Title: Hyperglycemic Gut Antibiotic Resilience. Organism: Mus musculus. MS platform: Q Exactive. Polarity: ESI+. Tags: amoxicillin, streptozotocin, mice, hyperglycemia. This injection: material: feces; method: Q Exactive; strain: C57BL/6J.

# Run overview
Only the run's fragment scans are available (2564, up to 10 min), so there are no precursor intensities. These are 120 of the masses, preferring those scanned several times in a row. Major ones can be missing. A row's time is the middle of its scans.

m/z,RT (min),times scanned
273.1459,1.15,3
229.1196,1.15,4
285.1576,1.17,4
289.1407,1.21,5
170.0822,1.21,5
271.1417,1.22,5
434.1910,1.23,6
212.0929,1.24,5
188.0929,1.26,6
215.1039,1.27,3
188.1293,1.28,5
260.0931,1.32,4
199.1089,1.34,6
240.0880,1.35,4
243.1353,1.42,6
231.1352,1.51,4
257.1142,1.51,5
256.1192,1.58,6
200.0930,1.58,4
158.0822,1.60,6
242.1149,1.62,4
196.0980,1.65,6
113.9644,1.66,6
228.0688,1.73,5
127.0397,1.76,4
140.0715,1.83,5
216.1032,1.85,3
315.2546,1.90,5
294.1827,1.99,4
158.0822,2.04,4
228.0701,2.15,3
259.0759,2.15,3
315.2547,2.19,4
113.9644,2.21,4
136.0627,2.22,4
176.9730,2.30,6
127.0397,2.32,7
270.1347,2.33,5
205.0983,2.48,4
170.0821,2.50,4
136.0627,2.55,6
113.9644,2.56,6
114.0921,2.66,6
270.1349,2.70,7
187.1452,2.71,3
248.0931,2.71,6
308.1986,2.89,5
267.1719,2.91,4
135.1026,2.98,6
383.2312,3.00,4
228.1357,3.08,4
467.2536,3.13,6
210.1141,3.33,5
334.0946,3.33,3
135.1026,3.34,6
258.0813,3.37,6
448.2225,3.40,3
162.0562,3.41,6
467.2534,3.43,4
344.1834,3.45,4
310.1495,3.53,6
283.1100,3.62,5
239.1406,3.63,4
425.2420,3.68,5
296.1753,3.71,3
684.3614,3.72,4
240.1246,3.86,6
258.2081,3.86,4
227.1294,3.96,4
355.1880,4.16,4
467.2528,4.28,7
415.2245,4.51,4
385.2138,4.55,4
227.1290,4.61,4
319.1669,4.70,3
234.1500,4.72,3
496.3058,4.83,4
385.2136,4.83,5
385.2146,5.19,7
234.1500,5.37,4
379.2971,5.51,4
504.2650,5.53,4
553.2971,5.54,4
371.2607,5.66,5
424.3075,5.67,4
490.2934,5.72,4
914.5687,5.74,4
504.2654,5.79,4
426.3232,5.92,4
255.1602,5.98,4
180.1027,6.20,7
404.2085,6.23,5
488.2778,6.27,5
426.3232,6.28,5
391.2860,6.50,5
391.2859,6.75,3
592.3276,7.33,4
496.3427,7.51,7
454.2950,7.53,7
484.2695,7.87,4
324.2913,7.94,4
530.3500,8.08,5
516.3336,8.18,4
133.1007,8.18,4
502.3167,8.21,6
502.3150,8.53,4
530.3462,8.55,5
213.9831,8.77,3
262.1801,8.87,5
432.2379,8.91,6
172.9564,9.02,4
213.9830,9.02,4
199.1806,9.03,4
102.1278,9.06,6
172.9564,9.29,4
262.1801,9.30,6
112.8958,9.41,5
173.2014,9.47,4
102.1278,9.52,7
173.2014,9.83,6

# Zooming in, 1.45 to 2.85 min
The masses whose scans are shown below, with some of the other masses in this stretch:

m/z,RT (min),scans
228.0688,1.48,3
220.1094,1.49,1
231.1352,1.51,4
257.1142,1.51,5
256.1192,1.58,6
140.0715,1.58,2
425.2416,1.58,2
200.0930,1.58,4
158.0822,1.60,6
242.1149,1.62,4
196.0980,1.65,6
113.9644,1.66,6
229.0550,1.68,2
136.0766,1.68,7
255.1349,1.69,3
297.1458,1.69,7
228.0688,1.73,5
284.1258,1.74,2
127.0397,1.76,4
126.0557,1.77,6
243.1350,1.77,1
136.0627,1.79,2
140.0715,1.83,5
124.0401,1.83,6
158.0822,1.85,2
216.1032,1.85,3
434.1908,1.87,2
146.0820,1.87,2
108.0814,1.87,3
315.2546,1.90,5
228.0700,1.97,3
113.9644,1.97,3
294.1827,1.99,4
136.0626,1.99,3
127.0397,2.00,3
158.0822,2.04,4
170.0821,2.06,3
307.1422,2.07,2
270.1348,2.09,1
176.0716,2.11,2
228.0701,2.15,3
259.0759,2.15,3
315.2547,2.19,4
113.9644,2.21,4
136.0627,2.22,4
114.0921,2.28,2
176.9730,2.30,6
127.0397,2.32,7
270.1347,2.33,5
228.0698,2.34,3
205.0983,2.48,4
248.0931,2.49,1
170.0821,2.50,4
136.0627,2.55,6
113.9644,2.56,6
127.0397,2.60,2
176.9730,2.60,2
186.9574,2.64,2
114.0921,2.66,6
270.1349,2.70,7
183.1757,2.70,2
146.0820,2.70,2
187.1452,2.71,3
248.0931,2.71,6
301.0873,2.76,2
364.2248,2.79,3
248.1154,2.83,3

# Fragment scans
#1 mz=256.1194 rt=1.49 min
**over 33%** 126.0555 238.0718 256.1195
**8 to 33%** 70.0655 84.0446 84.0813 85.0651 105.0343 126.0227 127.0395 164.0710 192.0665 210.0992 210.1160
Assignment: Best ion formula, uncertain: C12H18NO5+.
Peak assignments:
- 70.0655 = C4H8N+
- 84.0446 = C4H6NO+
- 84.0813 = C5H10N+
- 85.0651 = C5H9O+
- 105.0343 = C7H5O+
- 126.0555 = C6H8NO2+
- 127.0395 = C6H7O3+
- 164.0710 = C9H10NO2+ loss of C3H8O3
- 192.0665 = C10H10NO3+
- 256.1195 = C12H18NO5+ precursor

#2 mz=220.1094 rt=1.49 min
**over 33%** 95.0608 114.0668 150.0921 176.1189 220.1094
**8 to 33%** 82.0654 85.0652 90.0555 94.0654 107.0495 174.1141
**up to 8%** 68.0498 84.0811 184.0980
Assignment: Ion C11H14N3O2+, likely [M+H]+ of C11H13N3O2; structure open. This scan alone may not settle the call.
Peak assignments:
- 68.0498 = C4H6N+
- 82.0654 = C5H8N+
- 84.0811 = C5H10N+
- 85.0652 = C5H9O+
- 90.0555 = C3H8NO2+
- 94.0654 = C6H8N+
- 95.0608 = C5H7N2+
- 107.0495 = C7H7O+
- 114.0668 = C4H8N3O+
- 150.0921 = C9H12NO+ loss of C2H2N2O
- 176.1189 = C10H14N3+ loss of CO2
- 220.1094 = C11H14N3O2+ precursor

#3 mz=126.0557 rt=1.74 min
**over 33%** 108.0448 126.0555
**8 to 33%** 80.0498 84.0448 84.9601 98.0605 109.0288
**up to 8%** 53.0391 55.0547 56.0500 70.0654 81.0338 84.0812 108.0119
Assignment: Composition C6H8NO2+; not identified further. May be an in-source fragment.
Peak assignments:
- 53.0391 = C4H5+ loss of C2H3NO2
- 55.0547 = C4H7+ loss of C2HNO2
- 56.0500 = C3H6N+ loss of C3H2O2
- 70.0654 = C4H8N+ loss of C2O2
- 80.0498 = C5H6N+ loss of CH2O2
- 81.0338 = C5H5O+ loss of CH3NO
- 84.0448 = C4H6NO+ loss of C2H2O
- 98.0605 = C5H8NO+ loss of CO
- 108.0448 = C6H6NO+ loss of H2O
- 109.0288 = C6H5O2+ loss of NH3
- 126.0555 = C6H8NO2+ precursor

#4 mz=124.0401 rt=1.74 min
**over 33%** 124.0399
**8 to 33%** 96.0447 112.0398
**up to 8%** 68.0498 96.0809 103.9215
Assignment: Composition C6H6NO2+; not identified further.
Peak assignments:
- 68.0498 = C4H6N+ loss of C2O2
- 96.0447 = C5H6NO+ loss of CO
- 124.0399 = C6H6NO2+ precursor
Chance of each structure for C6H5NO2 [M+H]+:
- 5-hydroxypyridine-2-carbaldehyde, O=Cc1ccc(O)cn1, p=0.10
- 3-hydroxypyridine-2-carbaldehyde, O=Cc1ncccc1O, p=0.04
- 4-oxo-1H-pyridine-2-carbaldehyde, O=Cc1cc(=O)cc[nH]1, p=0.04
- [1,3]dioxolo[4,5-b]pyridine, c1cnc2c(c1)OCO2, p=0.04
- other, p=0.78

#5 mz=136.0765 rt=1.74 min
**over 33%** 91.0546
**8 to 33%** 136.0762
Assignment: Composition C8H10NO+; not identified further. Likely class: Benzene and substituted derivatives.
Peak assignments:
- 91.0546 = C7H7+ loss of CH3NO
- 136.0762 = C8H10NO+ precursor

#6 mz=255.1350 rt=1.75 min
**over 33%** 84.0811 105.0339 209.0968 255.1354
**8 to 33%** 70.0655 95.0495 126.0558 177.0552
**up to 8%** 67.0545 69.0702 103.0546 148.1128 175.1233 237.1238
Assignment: Composition C12H19N2O4+; not identified further. May be an in-source fragment.
Peak assignments:
- 67.0545 = C5H7+
- 69.0702 = C5H9+
- 70.0655 = C4H8N+
- 84.0811 = C5H10N+
- 95.0495 = C6H7O+
- 103.0546 = C8H7+
- 105.0339 = C7H5O+
- 126.0558 = C6H8NO2+
- 148.1128 = C10H14N+
- 175.1233 = C11H15N2+ loss of CH4O4
- 177.0552 = C10H9O3+
- 237.1238 = C12H17N2O3+ loss of H2O
- 255.1354 = C12H19N2O4+ precursor

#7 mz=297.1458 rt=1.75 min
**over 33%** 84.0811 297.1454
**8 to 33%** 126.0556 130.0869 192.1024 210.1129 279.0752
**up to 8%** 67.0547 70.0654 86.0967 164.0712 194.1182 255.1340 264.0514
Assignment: Ion C14H21N2O5+, likely [M+H]+ of C14H20N2O5; structure open. Likely class: Carboxylic acids and derivatives.
Peak assignments:
- 67.0547 = C5H7+
- 70.0654 = C4H8N+
- 84.0811 = C5H10N+
- 86.0967 = C5H12N+
- 126.0556 = C6H8NO2+
- 130.0869 = C6H12NO2+
- 164.0712 = C9H10NO2+
- 192.1024 = C11H14NO2+
- 194.1182 = C11H16NO2+
- 210.1129 = C11H16NO3+ loss of C3H5NO2
- 255.1340 = C12H19N2O4+ loss of C2H2O
- 297.1454 = C14H21N2O5+ precursor
Chance of each structure for C14H20N2O5 [M+H]+:
- CC(=O)NC(CCCCn1cc(O)c(=O)cc1C)C(=O)O (in silico), p=0.07
- CC(=O)NC(CCCCn1ccc(=O)c(O)c1C)C(=O)O (in silico), p=0.05
- CC(=O)NC(CCCCNCC(=O)c1ccco1)C(=O)O (in silico), p=0.04
- other, p=0.84

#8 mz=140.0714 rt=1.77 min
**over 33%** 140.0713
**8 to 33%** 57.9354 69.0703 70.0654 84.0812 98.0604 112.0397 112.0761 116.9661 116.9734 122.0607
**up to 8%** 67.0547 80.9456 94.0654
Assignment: Composition C7H10NO2+; not identified further.
Peak assignments:
- 67.0547 = C5H7+ loss of C2H3NO2
- 69.0703 = C5H9+ loss of C2HNO2
- 70.0654 = C4H8N+ loss of C3H2O2
- 84.0812 = C5H10N+ loss of C2O2
- 94.0654 = C6H8N+ loss of CH2O2
- 98.0604 = C5H8NO+ loss of C2H2O
- 112.0397 = C5H6NO2+ loss of C2H4
- 112.0761 = C6H10NO+ loss of CO
- 122.0607 = C7H8NO+ loss of H2O
- 140.0713 = C7H10NO2+ precursor

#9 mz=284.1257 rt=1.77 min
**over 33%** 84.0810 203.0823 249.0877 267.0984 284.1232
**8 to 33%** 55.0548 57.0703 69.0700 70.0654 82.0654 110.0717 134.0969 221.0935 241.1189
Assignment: Best ion formula, uncertain: C12H18N3O5+.
Peak assignments:
- 55.0548 = C4H7+
- 57.0703 = C4H9+
- 69.0700 = C5H9+
- 70.0654 = C4H8N+
- 82.0654 = C5H8N+
- 84.0810 = C5H10N+
- 110.0717 = C5H8N3+
- 134.0969 = C9H12N+
- 203.0823 = C11H11N2O2+
- 221.0935 = C11H13N2O3+ loss of CH5NO2
- 241.1189 = C11H17N2O4+ loss of HNCO
- 249.0877 = C12H13N2O4+ loss of H2O + NH3
- 267.0984 = C12H15N2O5+ loss of NH3
- 284.1232 = C12H18N3O5+ precursor

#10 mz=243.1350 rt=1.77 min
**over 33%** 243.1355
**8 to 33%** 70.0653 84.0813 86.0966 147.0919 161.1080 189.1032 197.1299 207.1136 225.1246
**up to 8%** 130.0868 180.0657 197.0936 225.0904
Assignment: Composition C11H19N2O4+; not identified further.
Peak assignments:
- 70.0653 = C4H8N+
- 84.0813 = C5H10N+
- 86.0966 = C5H12N+
- 130.0868 = C6H12NO2+
- 147.0919 = C9H11N2+
- 161.1080 = C10H13N2+
- 180.0657 = C9H10NO3+
- 189.1032 = C11H13N2O+ loss of 3 H2O
- 197.0936 = C9H13N2O3+ loss of C2H6O
- 197.1299 = C10H17N2O2+ loss of CH2O2
- 207.1136 = C11H15N2O2+ loss of 2 H2O
- 225.1246 = C11H17N2O3+ loss of H2O
- 243.1355 = C11H19N2O4+ precursor
Chance of each structure for C11H18N2O4 [M+H]+:
- CCCc1cn2c(n1)C(O)C(O)C(O)C2CO, p=0.07
- CC(C)CC1NC(=O)C(CCC(=O)O)NC1=O, p=0.04
- O=C(O)CCCCCC1OCC2NC(=O)NC21 (in silico), p=0.03
- other, p=0.86

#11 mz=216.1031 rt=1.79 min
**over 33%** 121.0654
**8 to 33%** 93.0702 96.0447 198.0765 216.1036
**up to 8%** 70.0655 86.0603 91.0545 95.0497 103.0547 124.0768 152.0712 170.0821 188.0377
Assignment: Ion C13H14NO2+, likely [M+H]+ of C13H13NO2; structure open. Likely class: Pyridines and derivatives.
Peak assignments:
- 86.0603 = C4H8NO+
- 91.0545 = C7H7+
- 93.0702 = C7H9+
- 96.0447 = C5H6NO+
- 103.0547 = C8H7+
- 121.0654 = C8H9O+ loss of C5H5NO
- 152.0712 = C8H10NO2+ loss of C5H4
- 216.1036 = C13H14NO2+ precursor
Chance of each structure for C13H14NO2 [M]+:
- Oc1ccc(CC[n+]2cccc(O)c2)cc1 (in silico), p=0.19
- other, p=0.81

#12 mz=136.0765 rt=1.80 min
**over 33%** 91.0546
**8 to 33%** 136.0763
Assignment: Composition C8H10NO+; not identified further. Likely class: Benzene and substituted derivatives.
Peak assignments:
- 91.0546 = C7H7+ loss of CH3NO
- 136.0763 = C8H10NO+ precursor

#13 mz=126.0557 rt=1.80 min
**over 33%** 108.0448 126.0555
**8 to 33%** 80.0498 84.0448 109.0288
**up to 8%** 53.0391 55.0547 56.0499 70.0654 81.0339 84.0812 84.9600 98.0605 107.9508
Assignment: Composition C6H8NO2+; not identified further. May be an in-source fragment.
Peak assignments:
- 70.0654 = C4H8N+ loss of C2O2
- 80.0498 = C5H6N+ loss of CH2O2
- 81.0339 = C5H5O+ loss of CH3NO
- 84.0448 = C4H6NO+ loss of C2H2O
- 98.0605 = C5H8NO+ loss of CO
- 108.0448 = C6H6NO+ loss of H2O
- 109.0288 = C6H5O2+ loss of NH3
- 126.0555 = C6H8NO2+ precursor

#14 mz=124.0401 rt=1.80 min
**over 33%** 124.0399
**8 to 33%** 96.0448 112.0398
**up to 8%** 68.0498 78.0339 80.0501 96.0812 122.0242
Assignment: Composition C6H6NO2+; not identified further.
Peak assignments:
- 68.0498 = C4H6N+ loss of C2O2
- 78.0339 = C5H4N+ loss of CH2O2
- 80.0501 = C5H6N+ loss of CO2
- 96.0448 = C5H6NO+ loss of CO
- 124.0399 = C6H6NO2+ precursor

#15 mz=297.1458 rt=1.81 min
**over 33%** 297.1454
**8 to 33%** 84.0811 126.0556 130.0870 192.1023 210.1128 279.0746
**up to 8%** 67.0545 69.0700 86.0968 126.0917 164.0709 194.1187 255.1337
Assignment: Ion C14H21N2O5+, likely [M+H]+ of C14H20N2O5; structure open. Likely class: Carboxylic acids and derivatives.
Peak assignments:
- 67.0545 = C5H7+
- 69.0700 = C5H9+
- 84.0811 = C5H10N+
- 86.0968 = C5H12N+
- 126.0556 = C6H8NO2+
- 126.0917 = C7H12NO+
- 130.0870 = C6H12NO2+
- 164.0709 = C9H10NO2+
- 192.1023 = C11H14NO2+
- 194.1187 = C11H16NO2+
- 210.1128 = C11H16NO3+ loss of C3H5NO2
- 255.1337 = C12H19N2O4+ loss of C2H2O
- 297.1454 = C14H21N2O5+ precursor
Chance of each structure for C14H20N2O5 [M+H]+:
- CC(=O)NC(CCCCn1cc(O)c(=O)cc1C)C(=O)O (in silico), p=0.07
- CC(=O)NC(CCCCn1ccc(=O)c(O)c1C)C(=O)O (in silico), p=0.05
- CC(=O)NC(CCCCNCC(=O)c1ccco1)C(=O)O (in silico), p=0.04
- other, p=0.84

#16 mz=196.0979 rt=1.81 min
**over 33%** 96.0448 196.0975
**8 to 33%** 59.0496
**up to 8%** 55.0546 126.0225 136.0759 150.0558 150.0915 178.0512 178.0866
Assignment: Composition C10H14NO3+; not identified further.
Peak assignments:
- 55.0546 = C4H7+
- 59.0496 = C3H7O+
- 96.0448 = C5H6NO+
- 136.0759 = C8H10NO+ loss of C2H4O2
- 150.0558 = C8H8NO2+ loss of C2H6O
- 178.0866 = C10H12NO2+ loss of H2O
- 196.0975 = C10H14NO3+ precursor
Chance of each structure for C10H13NO3 [M+H]+:
- 5-(4-oxo-1-pyridinyl)pentanoic acid, O=C(O)CCCCn1ccc(=O)cc1, p=0.19
- 5-(2-oxo-1-pyridinyl)pentanoic acid, O=C(O)CCCCn1ccccc1=O, p=0.04
- other, p=0.77

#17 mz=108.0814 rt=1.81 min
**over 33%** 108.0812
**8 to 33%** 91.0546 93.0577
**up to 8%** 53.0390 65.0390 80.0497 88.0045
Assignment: Composition C7H10N+; not identified further. Likely class: Benzene and substituted derivatives.
Peak assignments:
- 80.0497 = C5H6N+ loss of C2H4
- 91.0546 = C7H7+ loss of NH3
- 93.0577 = C6H7N+•
- 108.0812 = C7H10N+ precursor

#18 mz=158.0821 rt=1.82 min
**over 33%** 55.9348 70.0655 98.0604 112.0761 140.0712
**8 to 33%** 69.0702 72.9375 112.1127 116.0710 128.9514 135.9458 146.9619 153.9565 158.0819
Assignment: [M+H]+ of C7H11NO3, probably N-acetylproline, CC(=O)N1CCCC1C(=O)O. Likely class: Carboxylic acids and derivatives.
Peak assignments:
- 69.0702 = C5H9+ loss of C2H3NO3
- 70.0655 = C4H8N+ pyrrolinium (proline/pyrrolidine immonium)
- 98.0604 = C5H8NO+ loss of C2H4O2
- 112.0761 = C6H10NO+ loss of CH2O2
- 116.0710 = C5H10NO2+ loss of C2H2O
- 140.0712 = C7H10NO2+ loss of H2O
- 158.0819 = C7H12NO3+ precursor
Chance of each structure for C7H11NO3 [M+H]+:
- N-acetylproline, CC(=O)N1CCCC1C(=O)O, p=0.80
- other, p=0.20

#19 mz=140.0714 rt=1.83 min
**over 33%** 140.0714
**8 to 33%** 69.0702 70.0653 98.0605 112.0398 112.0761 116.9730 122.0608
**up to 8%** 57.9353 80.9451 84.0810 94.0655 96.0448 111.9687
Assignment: Elutes with scan 18, and the two masses fit one molecule, C7H11NO3, as [M+H]+ there and [M+H-H2O]+ here. So this ion is probably C7H10NO2+.
Peak assignments:
- 69.0702 = C5H9+ loss of C2HNO2
- 70.0653 = C4H8N+ loss of C3H2O2
- 84.0810 = C5H10N+ loss of C2O2
- 94.0655 = C6H8N+ loss of CH2O2
- 96.0448 = C5H6NO+ loss of C2H4O
- 98.0605 = C5H8NO+ loss of C2H2O
- 112.0398 = C5H6NO2+ loss of C2H4
- 112.0761 = C6H10NO+ loss of CO
- 122.0608 = C7H8NO+ loss of H2O
- 140.0714 = C7H10NO2+ precursor

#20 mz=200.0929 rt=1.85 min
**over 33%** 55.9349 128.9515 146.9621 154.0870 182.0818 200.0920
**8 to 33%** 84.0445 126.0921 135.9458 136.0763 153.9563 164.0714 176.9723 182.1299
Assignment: Composition C9H14NO4+; not identified further.
Peak assignments:
- 84.0445 = C4H6NO+
- 126.0921 = C7H12NO+ loss of C2H2O3
- 136.0763 = C8H10NO+ loss of CH2O2 + H2O
- 154.0870 = C8H12NO2+ loss of CH2O2
- 164.0714 = C9H10NO2+ loss of 2 H2O
- 182.0818 = C9H12NO3+ loss of H2O
- 200.0920 = C9H14NO4+ precursor

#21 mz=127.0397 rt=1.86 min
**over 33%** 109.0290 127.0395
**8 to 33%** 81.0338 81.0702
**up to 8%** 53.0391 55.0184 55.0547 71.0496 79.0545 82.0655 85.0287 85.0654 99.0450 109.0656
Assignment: Composition C6H7O3+; not identified further.
Peak assignments:
- 53.0391 = C4H5+ loss of C2H2O3
- 55.0184 = C3H3O+ loss of C3H4O2
- 55.0547 = C4H7+ loss of C2O3
- 71.0496 = C4H7O+ loss of C2O2
- 81.0338 = C5H5O+ loss of CH2O2
- 85.0287 = C4H5O2+ loss of C2H2O
- 99.0450 = C5H7O2+ loss of CO
- 109.0290 = C6H5O2+ loss of H2O
- 127.0395 = C6H7O3+ precursor

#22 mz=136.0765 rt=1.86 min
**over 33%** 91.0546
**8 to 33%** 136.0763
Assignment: Composition C8H10NO+; not identified further. Likely class: Benzene and substituted derivatives.
Peak assignments:
- 91.0546 = C7H7+ loss of CH3NO
- 136.0763 = C8H10NO+ precursor

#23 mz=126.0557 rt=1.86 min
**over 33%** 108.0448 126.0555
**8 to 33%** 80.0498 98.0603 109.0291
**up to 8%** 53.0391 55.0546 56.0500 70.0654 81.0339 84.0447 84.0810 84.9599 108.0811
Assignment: Composition C6H8NO2+; not identified further. May be an in-source fragment.
Peak assignments:
- 53.0391 = C4H5+ loss of C2H3NO2
- 56.0500 = C3H6N+ loss of C3H2O2
- 70.0654 = C4H8N+ loss of C2O2
- 80.0498 = C5H6N+ loss of CH2O2
- 81.0339 = C5H5O+ loss of CH3NO
- 84.0447 = C4H6NO+ loss of C2H2O
- 98.0603 = C5H8NO+ loss of CO
- 108.0448 = C6H6NO+ loss of H2O
- 109.0291 = C6H5O2+ loss of NH3
- 126.0555 = C6H8NO2+ precursor

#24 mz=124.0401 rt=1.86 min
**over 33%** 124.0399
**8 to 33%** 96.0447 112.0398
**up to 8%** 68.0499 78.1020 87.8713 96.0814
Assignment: Composition C6H6NO2+; not identified further.
Peak assignments:
- 68.0499 = C4H6N+ loss of C2O2
- 96.0447 = C5H6NO+ loss of CO
- 124.0399 = C6H6NO2+ precursor
Chance of each structure for C6H5NO2 [M+H]+:
- 5-hydroxypyridine-2-carbaldehyde, O=Cc1ccc(O)cn1, p=0.10
- 3-hydroxypyridine-2-carbaldehyde, O=Cc1ncccc1O, p=0.04
- 4-oxo-1H-pyridine-2-carbaldehyde, O=Cc1cc(=O)cc[nH]1, p=0.04
- [1,3]dioxolo[4,5-b]pyridine, c1cnc2c(c1)OCO2, p=0.04
- other, p=0.78

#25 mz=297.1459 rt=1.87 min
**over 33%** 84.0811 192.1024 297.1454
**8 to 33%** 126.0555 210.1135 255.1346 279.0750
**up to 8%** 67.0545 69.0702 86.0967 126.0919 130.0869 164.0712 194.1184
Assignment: Ion C14H21N2O5+, likely [M+H]+ of C14H20N2O5; structure open. Likely class: Carboxylic acids and derivatives.
Peak assignments:
- 67.0545 = C5H7+
- 69.0702 = C5H9+
- 84.0811 = C5H10N+
- 86.0967 = C5H12N+
- 126.0555 = C6H8NO2+
- 126.0919 = C7H12NO+
- 130.0869 = C6H12NO2+
- 164.0712 = C9H10NO2+
- 192.1024 = C11H14NO2+
- 194.1184 = C11H16NO2+
- 210.1135 = C11H16NO3+ loss of C3H5NO2
- 255.1346 = C12H19N2O4+ loss of C2H2O
- 297.1454 = C14H21N2O5+ precursor
Chance of each structure for C14H20N2O5 [M+H]+:
- CC(=O)NC(CCCCn1cc(O)c(=O)cc1C)C(=O)O (in silico), p=0.07
- CC(=O)NC(CCCCn1ccc(=O)c(O)c1C)C(=O)O (in silico), p=0.05
- CC(=O)NC(CCCCNCC(=O)c1ccco1)C(=O)O (in silico), p=0.04
- other, p=0.84

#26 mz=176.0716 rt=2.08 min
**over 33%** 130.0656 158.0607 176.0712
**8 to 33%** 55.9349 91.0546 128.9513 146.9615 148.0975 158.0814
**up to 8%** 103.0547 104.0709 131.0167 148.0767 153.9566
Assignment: Ion C10H10NO2+, likely [M+H]+ of C10H9NO2; structure open.
Peak assignments:
- 91.0546 = C7H7+ loss of C3H3NO2
- 103.0547 = C8H7+ loss of C2H3NO2
- 130.0656 = C9H8N+ loss of CH2O2
- 148.0767 = C9H10NO+ loss of CO
- 158.0607 = C10H8NO+ loss of H2O

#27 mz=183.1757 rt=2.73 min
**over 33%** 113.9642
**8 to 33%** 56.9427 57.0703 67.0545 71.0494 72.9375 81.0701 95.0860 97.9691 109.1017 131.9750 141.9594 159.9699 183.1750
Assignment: Ion C12H23O+, likely [M+H]+ of C12H22O; structure open. Some main peaks are unassigned, so the spectrum may be mixed.

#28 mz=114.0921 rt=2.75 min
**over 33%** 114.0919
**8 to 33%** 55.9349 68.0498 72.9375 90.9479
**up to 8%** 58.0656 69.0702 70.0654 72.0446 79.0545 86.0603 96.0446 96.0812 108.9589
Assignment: Ion C6H12NO+, likely [M+H]+ of C6H11NO; structure open.

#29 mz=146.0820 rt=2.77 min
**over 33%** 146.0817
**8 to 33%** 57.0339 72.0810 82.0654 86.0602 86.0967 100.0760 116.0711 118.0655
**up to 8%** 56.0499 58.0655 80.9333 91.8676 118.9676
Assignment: Ion C6H12NO3+, likely [M+H]+ of C6H11NO3; structure open.
Peak assignments:
- 56.0499 = C3H6N+ loss of C3H6O3
- 57.0339 = C3H5O+ loss of C3H7NO2
- 58.0655 = C3H8N+ loss of C3H4O3
- 72.0810 = C4H10N+ loss of C2H2O3
- 82.0654 = C5H8N+ loss of CH2O2 + H2O
- 86.0602 = C4H8NO+ loss of C2H4O2
- 100.0760 = C5H10NO+ loss of CH2O2
- 116.0711 = C5H10NO2+ loss of CH2O
- 146.0817 = C6H12NO3+ precursor

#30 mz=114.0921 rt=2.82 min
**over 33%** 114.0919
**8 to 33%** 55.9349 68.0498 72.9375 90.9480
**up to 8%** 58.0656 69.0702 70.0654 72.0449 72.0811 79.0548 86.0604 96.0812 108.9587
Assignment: Ion C6H12NO+, likely [M+H]+ of C6H11NO; structure open.

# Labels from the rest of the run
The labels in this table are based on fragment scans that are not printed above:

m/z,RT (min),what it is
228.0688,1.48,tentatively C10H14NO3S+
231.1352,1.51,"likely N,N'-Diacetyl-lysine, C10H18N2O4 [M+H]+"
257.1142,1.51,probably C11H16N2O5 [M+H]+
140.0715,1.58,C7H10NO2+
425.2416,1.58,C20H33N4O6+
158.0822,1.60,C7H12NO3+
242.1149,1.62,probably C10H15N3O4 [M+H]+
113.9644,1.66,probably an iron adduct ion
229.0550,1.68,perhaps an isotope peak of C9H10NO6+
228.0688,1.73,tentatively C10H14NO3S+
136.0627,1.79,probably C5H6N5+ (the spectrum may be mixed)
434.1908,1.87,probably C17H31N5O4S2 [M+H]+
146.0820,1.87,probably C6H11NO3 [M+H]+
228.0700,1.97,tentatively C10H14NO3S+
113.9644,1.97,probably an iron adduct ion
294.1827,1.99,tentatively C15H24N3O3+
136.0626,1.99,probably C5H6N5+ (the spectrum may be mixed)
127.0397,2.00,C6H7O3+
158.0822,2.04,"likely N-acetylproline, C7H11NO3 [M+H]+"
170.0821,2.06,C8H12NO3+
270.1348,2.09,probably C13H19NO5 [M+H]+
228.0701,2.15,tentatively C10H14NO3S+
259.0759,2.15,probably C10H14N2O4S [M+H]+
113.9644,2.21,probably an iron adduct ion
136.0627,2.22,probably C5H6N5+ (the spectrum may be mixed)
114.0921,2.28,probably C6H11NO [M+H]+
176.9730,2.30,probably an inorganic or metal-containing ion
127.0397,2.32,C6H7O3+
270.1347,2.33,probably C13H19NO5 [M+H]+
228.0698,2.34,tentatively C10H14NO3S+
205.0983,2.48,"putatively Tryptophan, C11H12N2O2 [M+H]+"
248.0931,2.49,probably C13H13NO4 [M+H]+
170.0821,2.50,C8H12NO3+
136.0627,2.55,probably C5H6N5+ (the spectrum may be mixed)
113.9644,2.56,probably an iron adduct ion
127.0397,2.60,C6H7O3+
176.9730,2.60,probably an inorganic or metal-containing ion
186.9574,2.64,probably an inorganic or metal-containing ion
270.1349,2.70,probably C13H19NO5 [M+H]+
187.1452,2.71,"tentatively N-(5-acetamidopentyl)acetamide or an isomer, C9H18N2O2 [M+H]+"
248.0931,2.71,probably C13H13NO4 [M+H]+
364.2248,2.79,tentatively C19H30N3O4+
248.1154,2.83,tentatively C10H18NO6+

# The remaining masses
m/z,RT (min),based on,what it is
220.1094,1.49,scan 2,probably C11H13N3O2 [M+H]+
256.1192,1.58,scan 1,tentatively C12H18NO5+
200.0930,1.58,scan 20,C9H14NO4+
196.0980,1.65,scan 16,C10H14NO3+
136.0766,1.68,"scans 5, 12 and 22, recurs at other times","C8H10NO+ (perhaps background, or a peak's tail)"
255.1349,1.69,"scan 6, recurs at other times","C12H19N2O4+ (perhaps background, or a peak's tail)"
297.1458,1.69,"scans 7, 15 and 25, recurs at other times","probably C14H20N2O5 [M+H]+ (perhaps background, or a peak's tail)"
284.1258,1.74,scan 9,tentatively C12H18N3O5+
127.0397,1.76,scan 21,C6H7O3+
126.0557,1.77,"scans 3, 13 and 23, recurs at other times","C6H8NO2+ (perhaps background, or a peak's tail)"
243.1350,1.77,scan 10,C11H19N2O4+
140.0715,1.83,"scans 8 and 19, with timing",probably [M+H-H2O]+ of the molecule that gives 158.0822 (likely N-acetylproline)
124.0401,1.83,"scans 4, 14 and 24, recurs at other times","C6H6NO2+ (perhaps background, or a peak's tail)"
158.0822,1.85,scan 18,"likely N-acetylproline, C7H11NO3 [M+H]+"
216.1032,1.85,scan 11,probably C13H13NO2 [M+H]+
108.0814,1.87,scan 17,C7H10N+
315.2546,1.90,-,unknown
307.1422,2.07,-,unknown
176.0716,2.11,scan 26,probably C10H9NO2 [M+H]+
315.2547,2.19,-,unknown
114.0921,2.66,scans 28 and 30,probably C6H11NO [M+H]+
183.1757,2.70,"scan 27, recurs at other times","probably C12H22O [M+H]+ (the spectrum may be mixed) (perhaps background, or a peak's tail)"
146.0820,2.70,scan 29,probably C6H11NO3 [M+H]+
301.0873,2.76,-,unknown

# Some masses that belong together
- At 1.85 min, 2 masses probably come from one molecule, likely N-acetylproline (C7H11NO3): 158.0822 [M+H]+ and 140.0715 [M+H-H2O]+.